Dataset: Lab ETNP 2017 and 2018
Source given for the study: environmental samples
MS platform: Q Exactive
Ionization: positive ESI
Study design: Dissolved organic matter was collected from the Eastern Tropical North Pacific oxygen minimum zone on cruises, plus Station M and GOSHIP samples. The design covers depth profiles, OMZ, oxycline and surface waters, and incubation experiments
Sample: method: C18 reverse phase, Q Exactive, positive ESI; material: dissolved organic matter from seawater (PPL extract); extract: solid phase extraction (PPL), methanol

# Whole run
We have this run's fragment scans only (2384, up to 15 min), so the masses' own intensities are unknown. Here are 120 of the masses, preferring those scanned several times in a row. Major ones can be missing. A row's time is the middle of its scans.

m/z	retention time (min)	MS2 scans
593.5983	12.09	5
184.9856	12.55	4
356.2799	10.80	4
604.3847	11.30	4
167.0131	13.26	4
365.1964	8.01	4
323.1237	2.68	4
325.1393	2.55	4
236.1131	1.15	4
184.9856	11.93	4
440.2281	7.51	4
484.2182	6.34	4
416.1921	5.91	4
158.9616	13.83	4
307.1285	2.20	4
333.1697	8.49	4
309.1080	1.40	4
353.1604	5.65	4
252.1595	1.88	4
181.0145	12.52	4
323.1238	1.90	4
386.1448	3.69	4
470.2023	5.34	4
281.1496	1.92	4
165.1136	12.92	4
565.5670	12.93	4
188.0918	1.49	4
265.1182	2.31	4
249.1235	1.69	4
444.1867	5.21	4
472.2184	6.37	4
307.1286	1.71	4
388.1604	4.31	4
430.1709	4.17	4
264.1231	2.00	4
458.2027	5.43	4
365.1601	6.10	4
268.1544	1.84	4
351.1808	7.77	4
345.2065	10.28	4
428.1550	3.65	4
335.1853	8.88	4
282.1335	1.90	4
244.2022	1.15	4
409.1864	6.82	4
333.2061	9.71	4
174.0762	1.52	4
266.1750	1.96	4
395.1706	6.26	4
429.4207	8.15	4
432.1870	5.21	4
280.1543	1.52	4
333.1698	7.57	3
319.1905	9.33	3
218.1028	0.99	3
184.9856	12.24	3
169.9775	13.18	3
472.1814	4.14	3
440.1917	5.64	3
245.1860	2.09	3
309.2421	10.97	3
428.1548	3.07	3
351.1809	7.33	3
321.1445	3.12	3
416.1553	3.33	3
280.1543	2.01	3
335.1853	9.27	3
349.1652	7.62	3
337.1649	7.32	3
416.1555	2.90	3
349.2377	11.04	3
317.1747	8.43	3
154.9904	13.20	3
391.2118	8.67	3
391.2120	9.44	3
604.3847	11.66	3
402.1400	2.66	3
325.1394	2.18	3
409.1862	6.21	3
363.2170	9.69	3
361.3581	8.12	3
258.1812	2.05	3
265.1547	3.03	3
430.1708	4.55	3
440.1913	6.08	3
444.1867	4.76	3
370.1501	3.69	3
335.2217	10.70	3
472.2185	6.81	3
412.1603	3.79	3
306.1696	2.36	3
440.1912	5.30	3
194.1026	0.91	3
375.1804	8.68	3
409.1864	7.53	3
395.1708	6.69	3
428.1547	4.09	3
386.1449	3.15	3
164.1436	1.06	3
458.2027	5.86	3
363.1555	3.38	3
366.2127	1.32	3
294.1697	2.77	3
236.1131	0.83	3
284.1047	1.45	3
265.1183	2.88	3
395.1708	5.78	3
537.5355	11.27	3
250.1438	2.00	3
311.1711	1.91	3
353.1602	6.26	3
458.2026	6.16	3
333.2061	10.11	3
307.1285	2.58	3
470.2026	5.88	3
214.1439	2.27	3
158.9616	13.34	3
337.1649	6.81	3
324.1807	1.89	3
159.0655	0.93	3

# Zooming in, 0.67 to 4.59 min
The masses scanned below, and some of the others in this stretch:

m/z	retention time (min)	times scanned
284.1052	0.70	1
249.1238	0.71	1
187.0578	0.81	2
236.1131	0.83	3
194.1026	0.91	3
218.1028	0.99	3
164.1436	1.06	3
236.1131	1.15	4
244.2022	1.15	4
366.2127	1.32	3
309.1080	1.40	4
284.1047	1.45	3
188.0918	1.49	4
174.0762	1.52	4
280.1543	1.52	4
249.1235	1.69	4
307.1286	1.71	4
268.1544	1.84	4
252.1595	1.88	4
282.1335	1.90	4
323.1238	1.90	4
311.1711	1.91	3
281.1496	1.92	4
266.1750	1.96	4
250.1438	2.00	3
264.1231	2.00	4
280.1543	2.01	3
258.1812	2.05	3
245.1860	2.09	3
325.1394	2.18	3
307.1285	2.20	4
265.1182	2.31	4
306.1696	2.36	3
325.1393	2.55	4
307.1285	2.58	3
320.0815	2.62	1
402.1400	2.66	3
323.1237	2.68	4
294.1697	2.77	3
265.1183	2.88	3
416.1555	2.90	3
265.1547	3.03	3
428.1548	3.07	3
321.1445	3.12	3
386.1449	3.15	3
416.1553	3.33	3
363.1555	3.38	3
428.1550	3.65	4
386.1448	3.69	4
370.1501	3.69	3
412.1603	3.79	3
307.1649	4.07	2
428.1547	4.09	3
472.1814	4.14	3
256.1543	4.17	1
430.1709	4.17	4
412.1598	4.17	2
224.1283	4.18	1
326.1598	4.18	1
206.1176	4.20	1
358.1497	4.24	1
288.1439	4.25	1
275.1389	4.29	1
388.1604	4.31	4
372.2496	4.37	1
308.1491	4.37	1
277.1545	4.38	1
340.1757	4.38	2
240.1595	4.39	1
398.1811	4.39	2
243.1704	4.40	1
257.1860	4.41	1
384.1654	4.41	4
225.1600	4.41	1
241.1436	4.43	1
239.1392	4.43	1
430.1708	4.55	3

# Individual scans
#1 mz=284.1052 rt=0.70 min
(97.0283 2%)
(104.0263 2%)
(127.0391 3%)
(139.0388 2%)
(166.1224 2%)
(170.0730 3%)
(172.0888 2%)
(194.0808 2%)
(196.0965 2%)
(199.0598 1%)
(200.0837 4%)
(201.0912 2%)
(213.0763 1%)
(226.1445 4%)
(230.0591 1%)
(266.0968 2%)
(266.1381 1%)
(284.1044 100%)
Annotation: Likely calcium adduct ion: CaC11H20N2O4+.

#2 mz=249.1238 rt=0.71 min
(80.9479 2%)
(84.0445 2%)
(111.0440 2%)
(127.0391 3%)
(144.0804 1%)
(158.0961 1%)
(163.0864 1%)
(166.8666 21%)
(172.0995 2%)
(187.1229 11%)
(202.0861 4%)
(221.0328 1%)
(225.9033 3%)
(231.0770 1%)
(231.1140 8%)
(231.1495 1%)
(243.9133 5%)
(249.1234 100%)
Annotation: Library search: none. Formula: undetermined. Precursor loses H2O to 231.1140. By mass alone: 158.0961 C11H12N+, 144.0804 C10H10N+, 127.0391 C6H7O3+, 111.0440 C6H7O2+, 84.0445 C4H6NO+.

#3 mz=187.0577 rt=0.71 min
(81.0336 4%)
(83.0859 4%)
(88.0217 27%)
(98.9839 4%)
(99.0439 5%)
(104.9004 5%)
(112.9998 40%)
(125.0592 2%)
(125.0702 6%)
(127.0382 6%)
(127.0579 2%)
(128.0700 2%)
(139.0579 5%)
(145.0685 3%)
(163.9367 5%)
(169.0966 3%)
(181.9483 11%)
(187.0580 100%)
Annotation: Ion formula probably C6H12NaO5+. A better scan would help confirm this.

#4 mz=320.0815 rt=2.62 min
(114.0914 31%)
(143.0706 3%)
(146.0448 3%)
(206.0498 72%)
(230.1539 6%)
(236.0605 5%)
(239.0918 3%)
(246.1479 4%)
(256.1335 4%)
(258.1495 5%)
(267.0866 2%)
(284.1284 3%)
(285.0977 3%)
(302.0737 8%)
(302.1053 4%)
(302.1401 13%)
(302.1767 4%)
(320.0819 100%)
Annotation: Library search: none. Ranked ion formulas (unconfirmed): C12H20NO5P2+, score 0.18. By mass alone: 114.0914 C6H12NO+.

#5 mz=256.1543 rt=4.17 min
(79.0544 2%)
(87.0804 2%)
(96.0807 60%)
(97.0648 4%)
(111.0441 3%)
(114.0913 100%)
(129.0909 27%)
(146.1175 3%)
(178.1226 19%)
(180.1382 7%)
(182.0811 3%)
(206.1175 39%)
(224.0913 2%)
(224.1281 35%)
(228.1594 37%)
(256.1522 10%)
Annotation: Composition C13H22NO4+; not identified further.
Annotated peaks: 96.0807 = C6H10N+; 97.0648 = C6H9O+; 114.0913 = C6H12NO+; 129.0909 = C7H13O2+; 178.1226 = C11H16NO+ loss of C2H6O3; 180.1382 = C11H18NO+ loss of C2H4O3; 206.1175 = C12H16NO2+; 224.1281 = C12H18NO3+ loss of CH4O; 228.1594 = C12H22NO3+ loss of CO; 256.1522 = C13H22NO4+ (precursor)

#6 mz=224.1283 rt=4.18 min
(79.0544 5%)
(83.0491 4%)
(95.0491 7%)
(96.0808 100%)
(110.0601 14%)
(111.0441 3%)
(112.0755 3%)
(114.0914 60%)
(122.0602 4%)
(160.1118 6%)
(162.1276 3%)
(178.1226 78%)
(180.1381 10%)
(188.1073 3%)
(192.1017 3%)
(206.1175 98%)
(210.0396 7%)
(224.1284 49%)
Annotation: Composition C12H18NO3+; not identified further.
Annotated peaks: 79.0544 = C6H7+; 95.0491 = C6H7O+; 96.0808 = C6H10N+; 110.0601 = C6H8NO+; 114.0914 = C6H12NO+; 122.0602 = C7H8NO+; 160.1118 = C11H14N+ loss of CH2O2 + H2O; 178.1226 = C11H16NO+ loss of CH2O2; 180.1381 = C11H18NO+ loss of CO2; 206.1175 = C12H16NO2+ loss of H2O; 224.1284 = C12H18NO3+ (precursor)

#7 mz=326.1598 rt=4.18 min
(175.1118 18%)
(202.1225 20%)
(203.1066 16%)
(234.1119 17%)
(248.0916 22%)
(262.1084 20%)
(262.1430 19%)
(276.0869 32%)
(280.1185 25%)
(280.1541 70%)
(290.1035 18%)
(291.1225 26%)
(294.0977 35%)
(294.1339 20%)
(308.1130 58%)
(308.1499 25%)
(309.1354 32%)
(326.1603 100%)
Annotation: Likely formula C16H23NO6 ([M+H]+, ion C16H24NO6+). Class: Carboxylic acids and derivatives.
Annotated peaks: 175.1118 = C12H15O+; 202.1225 = C13H16NO+; 203.1066 = C13H15O2+; 234.1119 = C13H16NO3+ loss of C3H8O3; 248.0916 = C13H14NO4+; 262.1084 = C14H16NO4+; 262.1430 = C15H20NO3+ loss of CH2O2 + H2O; 280.1185 = C14H18NO5+ loss of C2H6O; 280.1541 = C15H22NO4+ loss of CH2O2; 291.1225 = C16H19O5+ loss of H2O + NH3; 294.1339 = C15H20NO5+ loss of CH4O; 308.1499 = C16H22NO5+ loss of H2O; 326.1603 = C16H24NO6+ (precursor)

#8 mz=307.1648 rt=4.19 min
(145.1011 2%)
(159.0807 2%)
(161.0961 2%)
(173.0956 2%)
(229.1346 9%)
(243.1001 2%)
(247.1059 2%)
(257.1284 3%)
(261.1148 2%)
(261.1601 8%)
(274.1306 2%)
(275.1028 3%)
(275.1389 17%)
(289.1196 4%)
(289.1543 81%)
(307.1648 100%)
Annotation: Likely formula C16H22N2O4 ([M+H]+, ion C16H23N2O4+).
Annotated peaks: 229.1346 = C14H17N2O+ loss of C2H6O3; 261.1601 = C15H21N2O2+ loss of CH2O2; 275.1389 = C15H19N2O3+ loss of CH4O; 289.1543 = C16H21N2O3+ loss of H2O; 307.1648 = C16H23N2O4+ (precursor)

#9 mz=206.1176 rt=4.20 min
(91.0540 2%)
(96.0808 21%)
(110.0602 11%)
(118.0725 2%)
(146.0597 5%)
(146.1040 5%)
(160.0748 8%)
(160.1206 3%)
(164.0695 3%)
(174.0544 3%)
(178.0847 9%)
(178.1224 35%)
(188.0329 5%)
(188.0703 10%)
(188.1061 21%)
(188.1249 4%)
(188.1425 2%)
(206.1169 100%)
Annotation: Composition C12H16NO2+; not identified further.
Annotated peaks: 91.0540 = C7H7+; 96.0808 = C6H10N+; 110.0602 = C6H8NO+ loss of C6H8O; 146.0597 = C9H8NO+ loss of C3H8O; 160.0748 = C10H10NO+ loss of C2H6O; 178.1224 = C11H16NO+ loss of CO; 188.1061 = C12H14NO+ loss of H2O; 206.1169 = C12H16NO2+ (precursor)

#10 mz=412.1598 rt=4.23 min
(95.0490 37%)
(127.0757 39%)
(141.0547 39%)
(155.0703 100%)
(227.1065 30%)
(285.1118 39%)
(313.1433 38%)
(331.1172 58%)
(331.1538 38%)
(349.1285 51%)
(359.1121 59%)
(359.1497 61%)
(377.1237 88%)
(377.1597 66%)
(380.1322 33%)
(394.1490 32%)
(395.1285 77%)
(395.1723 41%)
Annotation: Composition C19H26NO9+; not identified further.
Annotated peaks: 95.0490 = C6H7O+; 127.0757 = C7H11O2+; 141.0547 = C7H9O3+; 155.0703 = C8H11O3+; 227.1065 = C15H15O2+; 285.1118 = C17H17O4+; 331.1172 = C18H19O6+; 349.1285 = C18H21O7+ loss of CH5NO2; 359.1121 = C19H19O7+ loss of 2 H2O + NH3; 377.1237 = C19H21O8+ loss of H2O + NH3; 394.1490 = C19H24NO8+ loss of H2O

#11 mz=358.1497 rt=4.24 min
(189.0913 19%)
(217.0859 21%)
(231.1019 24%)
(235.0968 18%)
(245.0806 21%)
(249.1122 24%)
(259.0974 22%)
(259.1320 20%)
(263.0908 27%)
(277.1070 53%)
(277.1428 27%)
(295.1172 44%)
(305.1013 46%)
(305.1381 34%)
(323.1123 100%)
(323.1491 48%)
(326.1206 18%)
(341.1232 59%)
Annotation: Likely formula C16H20O8 ([M+NH4]+, ion C16H24NO8+).
Annotated peaks: 189.0913 = C12H13O2+; 217.0859 = C13H13O3+; 231.1019 = C14H15O3+; 235.0968 = C13H15O4+; 245.0806 = C14H13O4+; 249.1122 = C14H17O4+; 259.0974 = C15H15O4+; 263.0908 = C14H15O5+; 277.1070 = C15H17O5+; 295.1172 = C15H19O6+ loss of CH5NO2; 305.1013 = C16H17O6+ loss of 2 H2O + NH3; 323.1123 = C16H19O7+ loss of H2O + NH3; 341.1232 = C16H21O8+ loss of NH3

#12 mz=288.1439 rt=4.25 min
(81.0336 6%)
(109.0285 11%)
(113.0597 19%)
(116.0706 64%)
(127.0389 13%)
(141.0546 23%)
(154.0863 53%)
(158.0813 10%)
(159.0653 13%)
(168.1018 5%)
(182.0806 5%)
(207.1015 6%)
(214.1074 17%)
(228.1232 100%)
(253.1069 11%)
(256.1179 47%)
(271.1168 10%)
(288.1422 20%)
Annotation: Composition C13H22NO6+; not identified further. Class: Carboxylic acids and derivatives.
Annotated peaks: 81.0336 = C5H5O+; 109.0285 = C6H5O2+; 113.0597 = C6H9O2+; 116.0706 = C5H10NO2+; 127.0389 = C6H7O3+; 141.0546 = C7H9O3+; 154.0863 = C8H12NO2+; 158.0813 = C7H12NO3+; 159.0653 = C7H11O4+; 168.1018 = C9H14NO2+; 182.0806 = C9H12NO3+; 207.1015 = C12H15O3+; 214.1074 = C10H16NO4+ loss of C3H6O2; 228.1232 = C11H18NO4+ loss of C2H4O2; 253.1069 = C13H17O5+ loss of H2O + NH3; 256.1179 = C12H18NO5+ loss of CH4O; 271.1168 = C13H19O6+ loss of NH3; 288.1422 = C13H22NO6+ (precursor)

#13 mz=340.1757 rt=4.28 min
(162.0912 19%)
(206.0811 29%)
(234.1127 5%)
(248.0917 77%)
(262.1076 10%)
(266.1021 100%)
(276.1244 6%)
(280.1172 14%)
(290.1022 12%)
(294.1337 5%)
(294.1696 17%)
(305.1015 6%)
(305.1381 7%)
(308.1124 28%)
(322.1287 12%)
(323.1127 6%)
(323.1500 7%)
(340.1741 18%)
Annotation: Composition C17H26NO6+; not identified further.
Annotated peaks: 162.0912 = C10H12NO+; 206.0811 = C11H12NO3+; 234.1127 = C13H16NO3+; 262.1076 = C14H16NO4+; 266.1021 = C13H16NO5+ loss of C4H10O; 280.1172 = C14H18NO5+ loss of C3H8O; 294.1337 = C15H20NO5+ loss of C2H6O; 294.1696 = C16H24NO4+ loss of CH2O2; 305.1381 = C17H21O5+ loss of H2O + NH3; 323.1500 = C17H23O6+ loss of NH3; 340.1741 = C17H26NO6+ (precursor)

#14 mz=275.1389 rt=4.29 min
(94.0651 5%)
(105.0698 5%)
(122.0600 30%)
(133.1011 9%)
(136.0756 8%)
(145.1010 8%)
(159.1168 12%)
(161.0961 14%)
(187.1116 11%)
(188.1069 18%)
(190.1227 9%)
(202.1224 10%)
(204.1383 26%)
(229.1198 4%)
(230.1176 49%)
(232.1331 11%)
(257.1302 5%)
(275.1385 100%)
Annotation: Composition C15H19N2O3+; not identified further.
Annotated peaks: 94.0651 = C6H8N+; 105.0698 = C8H9+; 122.0600 = C7H8NO+; 133.1011 = C10H13+; 136.0756 = C8H10NO+; 145.1010 = C11H13+; 159.1168 = C12H15+; 161.0961 = C11H13O+; 187.1116 = C13H15O+ loss of C2H4N2O2; 188.1069 = C12H14NO+ loss of C3H5NO2; 190.1227 = C12H16NO+ loss of C3H3NO2; 202.1224 = C13H16NO+ loss of C2H3NO2; 204.1383 = C13H18NO+ loss of C2HNO2; 230.1176 = C14H16NO2+ loss of CH3NO; 232.1331 = C14H18NO2+ loss of HNCO; 275.1385 = C15H19N2O3+ (precursor)

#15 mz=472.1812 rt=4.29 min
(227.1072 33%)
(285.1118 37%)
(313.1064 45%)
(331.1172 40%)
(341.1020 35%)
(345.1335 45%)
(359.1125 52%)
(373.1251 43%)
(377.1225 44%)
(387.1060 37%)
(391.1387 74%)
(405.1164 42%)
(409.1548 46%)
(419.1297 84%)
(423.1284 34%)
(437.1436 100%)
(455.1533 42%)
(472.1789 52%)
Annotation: Composition C21H30NO11+; not identified further.
Annotated peaks: 227.1072 = C15H15O2+; 313.1064 = C18H17O5+; 331.1172 = C18H19O6+; 341.1020 = C19H17O6+; 345.1335 = C19H21O6+; 359.1125 = C19H19O7+; 377.1225 = C19H21O8+; 387.1060 = C20H19O8+; 391.1387 = C20H23O8+; 423.1284 = C20H23O10+; 437.1436 = C21H25O10+ loss of H2O + NH3; 455.1533 = C21H27O11+ loss of NH3; 472.1789 = C21H30NO11+ (precursor)

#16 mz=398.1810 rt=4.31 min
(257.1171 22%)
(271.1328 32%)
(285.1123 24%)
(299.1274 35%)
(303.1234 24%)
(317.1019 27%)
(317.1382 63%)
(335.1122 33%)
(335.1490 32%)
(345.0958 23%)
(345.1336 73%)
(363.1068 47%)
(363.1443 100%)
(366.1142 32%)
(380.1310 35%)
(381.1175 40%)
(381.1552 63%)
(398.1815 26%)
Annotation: Likely formula C19H24O8 ([M+NH4]+, ion C19H28NO8+).
Annotated peaks: 257.1171 = C16H17O3+; 271.1328 = C17H19O3+; 285.1123 = C17H17O4+; 299.1274 = C18H19O4+; 303.1234 = C17H19O5+; 317.1019 = C17H17O6+; 317.1382 = C18H21O5+; 335.1122 = C17H19O7+; 335.1490 = C18H23O6+ loss of CH5NO2; 345.1336 = C19H21O6+ loss of 2 H2O + NH3; 363.1443 = C19H23O7+ loss of H2O + NH3; 381.1552 = C19H25O8+ loss of NH3; 398.1815 = C19H28NO8+ (precursor)

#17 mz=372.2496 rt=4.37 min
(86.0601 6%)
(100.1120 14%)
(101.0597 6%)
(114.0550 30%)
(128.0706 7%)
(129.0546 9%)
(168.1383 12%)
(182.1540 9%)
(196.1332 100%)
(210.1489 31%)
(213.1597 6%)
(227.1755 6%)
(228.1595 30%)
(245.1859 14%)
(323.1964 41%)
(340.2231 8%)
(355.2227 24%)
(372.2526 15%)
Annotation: Likely formula C18H33N3O5 ([M+H]+, ion C18H34N3O5+).
Annotated peaks: 86.0601 = C4H8NO+; 100.1120 = C6H14N+; 101.0597 = C5H9O2+; 114.0550 = C5H8NO2+; 128.0706 = C6H10NO2+; 129.0546 = C6H9O3+; 168.1383 = C10H18NO+; 182.1540 = C11H20NO+; 196.1332 = C11H18NO2+; 210.1489 = C12H20NO2+; 213.1597 = C11H21N2O2+; 227.1755 = C12H23N2O2+; 228.1595 = C12H22NO3+; 245.1859 = C12H25N2O3+; 323.1964 = C17H27N2O4+; 340.2231 = C17H30N3O4+ loss of CH4O; 355.2227 = C18H31N2O5+ loss of NH3; 372.2526 = C18H34N3O5+ (precursor)

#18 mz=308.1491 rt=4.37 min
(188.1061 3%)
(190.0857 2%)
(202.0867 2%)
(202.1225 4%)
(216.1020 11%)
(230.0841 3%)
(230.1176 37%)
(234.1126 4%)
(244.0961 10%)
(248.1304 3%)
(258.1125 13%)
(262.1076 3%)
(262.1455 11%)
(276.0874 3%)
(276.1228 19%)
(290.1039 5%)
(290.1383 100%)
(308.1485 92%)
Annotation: Likely formula C16H21NO5 ([M+H]+, ion C16H22NO5+).
Annotated peaks: 202.1225 = C13H16NO+; 216.1020 = C13H14NO2+ loss of C3H8O3; 230.1176 = C14H16NO2+ loss of C2H6O3; 244.0961 = C14H14NO3+; 258.1125 = C15H16NO3+; 276.1228 = C15H18NO4+ loss of CH4O; 290.1383 = C16H20NO4+ loss of H2O; 308.1485 = C16H22NO5+ (precursor)

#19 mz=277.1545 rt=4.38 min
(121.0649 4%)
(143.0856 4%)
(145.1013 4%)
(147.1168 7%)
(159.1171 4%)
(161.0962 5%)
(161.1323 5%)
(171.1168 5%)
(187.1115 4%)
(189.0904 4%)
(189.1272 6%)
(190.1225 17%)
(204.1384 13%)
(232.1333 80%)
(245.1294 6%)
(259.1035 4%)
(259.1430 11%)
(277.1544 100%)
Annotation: Likely formula C15H20N2O3 ([M+H]+, ion C15H21N2O3+).
Annotated peaks: 121.0649 = C8H9O+; 143.0856 = C11H11+; 145.1013 = C11H13+; 147.1168 = C11H15+; 159.1171 = C12H15+; 161.0962 = C11H13O+; 161.1323 = C12H17+; 171.1168 = C13H15+; 187.1115 = C13H15O+ loss of C2H6N2O2; 189.0904 = C12H13O2+ loss of C3H8N2O; 189.1272 = C13H17O+ loss of C2H4N2O2; 190.1225 = C12H16NO+ loss of C3H5NO2; 204.1384 = C13H18NO+ loss of C2H3NO2; 232.1333 = C14H18NO2+ loss of CH3NO; 245.1294 = C14H17N2O2+ loss of CH4O; 277.1544 = C15H21N2O3+ (precursor)

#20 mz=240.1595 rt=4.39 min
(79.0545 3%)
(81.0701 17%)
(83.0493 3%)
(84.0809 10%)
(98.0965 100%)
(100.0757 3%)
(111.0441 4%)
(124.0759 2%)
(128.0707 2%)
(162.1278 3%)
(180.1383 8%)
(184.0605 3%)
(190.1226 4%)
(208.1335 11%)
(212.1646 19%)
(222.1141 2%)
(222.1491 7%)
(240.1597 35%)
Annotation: Composition C13H22NO3+; not identified further.
Annotated peaks: 81.0701 = C6H9+; 84.0809 = C5H10N+; 98.0965 = C6H12N+; 111.0441 = C6H7O2+; 180.1383 = C11H18NO+ loss of C2H4O2; 208.1335 = C12H18NO2+ loss of CH4O; 212.1646 = C12H22NO2+ loss of CO; 222.1491 = C13H20NO2+ loss of H2O; 240.1597 = C13H22NO3+ (precursor)

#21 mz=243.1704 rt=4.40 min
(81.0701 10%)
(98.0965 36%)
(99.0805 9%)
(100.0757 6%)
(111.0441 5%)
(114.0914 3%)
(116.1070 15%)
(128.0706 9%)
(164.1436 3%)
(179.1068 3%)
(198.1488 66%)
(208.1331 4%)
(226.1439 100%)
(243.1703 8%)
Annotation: Composition C12H23N2O3+; not identified further.
Annotated peaks: 81.0701 = C6H9+; 98.0965 = C6H12N+; 99.0805 = C6H11O+; 100.0757 = C5H10NO+; 111.0441 = C6H7O2+; 116.1070 = C6H14NO+; 128.0706 = C6H10NO2+; 198.1488 = C11H20NO2+ loss of CH3NO; 226.1439 = C12H20NO3+ loss of NH3; 243.1703 = C12H23N2O3+ (precursor)
Ranked candidates for C12H22N2O3 [M+H]+: NC(=O)CCCCC(=O)NCCCCCC=O (in silico) 0.11; not listed 0.89

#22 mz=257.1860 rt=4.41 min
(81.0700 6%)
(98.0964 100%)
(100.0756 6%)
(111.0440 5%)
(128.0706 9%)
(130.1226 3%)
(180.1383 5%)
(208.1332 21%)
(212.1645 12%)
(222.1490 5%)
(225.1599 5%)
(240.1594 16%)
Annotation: Likely formula C13H24N2O3 ([M+H]+, ion C13H25N2O3+).
Annotated peaks: 81.0700 = C6H9+; 98.0964 = C6H12N+; 100.0756 = C5H10NO+; 111.0440 = C6H7O2+; 128.0706 = C6H10NO2+; 180.1383 = C11H18NO+ loss of C2H7NO2; 208.1332 = C12H18NO2+; 212.1645 = C12H22NO2+ loss of CH3NO; 222.1490 = C13H20NO2+ loss of H2O + NH3; 225.1599 = C12H21N2O2+ loss of CH4O; 240.1594 = C13H22NO3+ loss of NH3

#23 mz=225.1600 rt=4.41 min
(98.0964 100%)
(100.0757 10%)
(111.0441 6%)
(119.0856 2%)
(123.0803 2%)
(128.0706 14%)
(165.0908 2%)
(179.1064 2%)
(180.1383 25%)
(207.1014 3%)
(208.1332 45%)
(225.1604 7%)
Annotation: Composition C12H21N2O2+; not identified further.
Annotated peaks: 98.0964 = C6H12N+; 100.0757 = C5H10NO+; 111.0441 = C6H7O2+; 128.0706 = C6H10NO2+ loss of C6H11N; 180.1383 = C11H18NO+ loss of CH3NO; 208.1332 = C12H18NO2+ loss of NH3; 225.1604 = C12H21N2O2+ (precursor)

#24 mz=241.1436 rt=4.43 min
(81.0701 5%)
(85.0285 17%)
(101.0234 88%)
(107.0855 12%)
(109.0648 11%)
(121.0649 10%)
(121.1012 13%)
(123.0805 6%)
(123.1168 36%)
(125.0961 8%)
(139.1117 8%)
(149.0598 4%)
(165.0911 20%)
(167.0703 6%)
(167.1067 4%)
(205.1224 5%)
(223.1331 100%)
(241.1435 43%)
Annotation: Likely formula C13H20O4 ([M+H]+, ion C13H21O4+).
Annotated peaks: 81.0701 = C6H9+; 85.0285 = C4H5O2+; 101.0234 = C4H5O3+; 107.0855 = C8H11+; 109.0648 = C7H9O+; 121.0649 = C8H9O+; 121.1012 = C9H13+; 123.0805 = C8H11O+; 123.1168 = C9H15+; 125.0961 = C8H13O+; 139.1117 = C9H15O+; 165.0911 = C10H13O2+ loss of C3H8O2; 167.0703 = C9H11O3+ loss of C4H10O; 205.1224 = C13H17O2+ loss of 2 H2O; 223.1331 = C13H19O3+ loss of H2O; 241.1435 = C13H21O4+ (precursor)

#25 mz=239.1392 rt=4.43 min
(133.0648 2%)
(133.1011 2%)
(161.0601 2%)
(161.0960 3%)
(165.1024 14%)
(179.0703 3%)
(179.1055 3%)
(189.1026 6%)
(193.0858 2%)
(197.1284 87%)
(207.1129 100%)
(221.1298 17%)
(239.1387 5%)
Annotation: Likely formula C12H18N2O3 ([M+H]+, ion C12H19N2O3+).
Annotated peaks: 165.1024 = C9H13N2O+ loss of C3H6O2; 189.1026 = C11H13N2O+; 197.1284 = C10H17N2O2+ loss of C2H2O; 207.1129 = C11H15N2O2+ loss of CH4O; 239.1387 = C12H19N2O3+ (precursor)

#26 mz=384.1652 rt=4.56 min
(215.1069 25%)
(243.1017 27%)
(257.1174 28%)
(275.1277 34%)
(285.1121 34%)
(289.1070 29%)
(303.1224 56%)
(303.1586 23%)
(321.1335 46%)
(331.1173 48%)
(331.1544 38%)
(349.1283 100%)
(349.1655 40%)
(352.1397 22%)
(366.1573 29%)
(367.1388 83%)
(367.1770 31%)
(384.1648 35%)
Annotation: Composition C18H26NO8+; not identified further.
Annotated peaks: 215.1069 = C14H15O2+; 243.1017 = C15H15O3+; 257.1174 = C16H17O3+; 275.1277 = C16H19O4+; 285.1121 = C17H17O4+; 289.1070 = C16H17O5+; 303.1224 = C17H19O5+; 321.1335 = C17H21O6+ loss of CH5NO2; 331.1173 = C18H19O6+ loss of 2 H2O + NH3; 349.1283 = C18H21O7+ loss of H2O + NH3; 352.1397 = C17H22NO7+ loss of CH4O; 367.1388 = C18H23O8+ loss of NH3; 384.1648 = C18H26NO8+ (precursor)

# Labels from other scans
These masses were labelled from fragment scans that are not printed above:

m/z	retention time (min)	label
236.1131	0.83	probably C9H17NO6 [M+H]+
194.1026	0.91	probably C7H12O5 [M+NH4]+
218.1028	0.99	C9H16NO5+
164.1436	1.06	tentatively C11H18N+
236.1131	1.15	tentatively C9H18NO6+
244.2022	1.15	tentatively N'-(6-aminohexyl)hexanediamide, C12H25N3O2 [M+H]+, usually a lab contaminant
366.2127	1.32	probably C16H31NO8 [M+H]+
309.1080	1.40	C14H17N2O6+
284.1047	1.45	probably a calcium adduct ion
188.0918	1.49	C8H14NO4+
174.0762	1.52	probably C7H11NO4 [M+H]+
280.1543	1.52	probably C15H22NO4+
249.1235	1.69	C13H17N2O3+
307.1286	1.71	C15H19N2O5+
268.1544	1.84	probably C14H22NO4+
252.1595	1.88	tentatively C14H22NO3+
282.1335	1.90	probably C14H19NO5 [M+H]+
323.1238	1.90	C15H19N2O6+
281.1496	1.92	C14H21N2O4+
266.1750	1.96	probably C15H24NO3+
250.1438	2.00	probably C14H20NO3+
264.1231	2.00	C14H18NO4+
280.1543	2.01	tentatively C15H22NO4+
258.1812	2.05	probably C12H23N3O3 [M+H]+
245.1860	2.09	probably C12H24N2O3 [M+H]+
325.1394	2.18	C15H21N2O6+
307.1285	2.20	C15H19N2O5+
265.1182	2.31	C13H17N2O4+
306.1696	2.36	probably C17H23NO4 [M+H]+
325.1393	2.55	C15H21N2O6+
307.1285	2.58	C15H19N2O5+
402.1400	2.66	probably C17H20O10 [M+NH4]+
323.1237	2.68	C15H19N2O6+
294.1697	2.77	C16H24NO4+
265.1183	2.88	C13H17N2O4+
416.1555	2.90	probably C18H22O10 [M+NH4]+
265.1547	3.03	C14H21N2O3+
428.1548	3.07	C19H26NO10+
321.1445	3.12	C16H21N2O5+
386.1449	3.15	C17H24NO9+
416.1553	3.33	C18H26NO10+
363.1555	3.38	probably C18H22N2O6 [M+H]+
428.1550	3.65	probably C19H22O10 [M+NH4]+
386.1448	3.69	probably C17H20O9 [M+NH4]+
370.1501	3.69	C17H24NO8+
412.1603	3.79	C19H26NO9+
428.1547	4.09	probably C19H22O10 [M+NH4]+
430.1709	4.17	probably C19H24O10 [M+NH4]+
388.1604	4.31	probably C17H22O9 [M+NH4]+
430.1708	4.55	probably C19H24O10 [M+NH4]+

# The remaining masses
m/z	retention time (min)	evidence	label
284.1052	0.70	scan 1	probably a calcium adduct ion
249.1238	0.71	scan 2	unassigned
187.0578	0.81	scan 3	tentatively C6H12NaO5+
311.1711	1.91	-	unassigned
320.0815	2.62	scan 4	unassigned
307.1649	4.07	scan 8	probably C16H22N2O4 [M+H]+
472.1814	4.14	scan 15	C21H30NO11+
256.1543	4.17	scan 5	C13H22NO4+
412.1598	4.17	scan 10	C19H26NO9+
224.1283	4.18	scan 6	C12H18NO3+
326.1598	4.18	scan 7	probably C16H23NO6 [M+H]+
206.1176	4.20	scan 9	C12H16NO2+
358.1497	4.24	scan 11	probably C16H20O8 [M+NH4]+
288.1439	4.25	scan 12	C13H22NO6+
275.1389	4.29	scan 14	C15H19N2O3+
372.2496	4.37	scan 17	probably C18H33N3O5 [M+H]+
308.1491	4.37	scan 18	probably C16H21NO5 [M+H]+
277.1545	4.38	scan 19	probably C15H20N2O3 [M+H]+
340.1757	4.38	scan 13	C17H26NO6+
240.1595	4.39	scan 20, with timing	probably [M+H-NH3]+ of the molecule that gives 257.1860 (C13H24N2O3)
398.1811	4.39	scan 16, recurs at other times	probably C19H24O8 [M+NH4]+ (perhaps background, or a peak's tail)
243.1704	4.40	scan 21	C12H23N2O3+
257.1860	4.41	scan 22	probably C13H24N2O3 [M+H]+
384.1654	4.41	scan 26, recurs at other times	C18H26NO8+ (perhaps background, or a peak's tail)
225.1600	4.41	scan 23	C12H21N2O2+
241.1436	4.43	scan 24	probably C13H20O4 [M+H]+
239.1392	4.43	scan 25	probably C12H18N2O3 [M+H]+

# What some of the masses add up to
- At 4.41 min, 2 masses probably come from one molecule, C13H24N2O3: 257.1860 [M+H]+ and 240.1595 [M+H-NH3]+.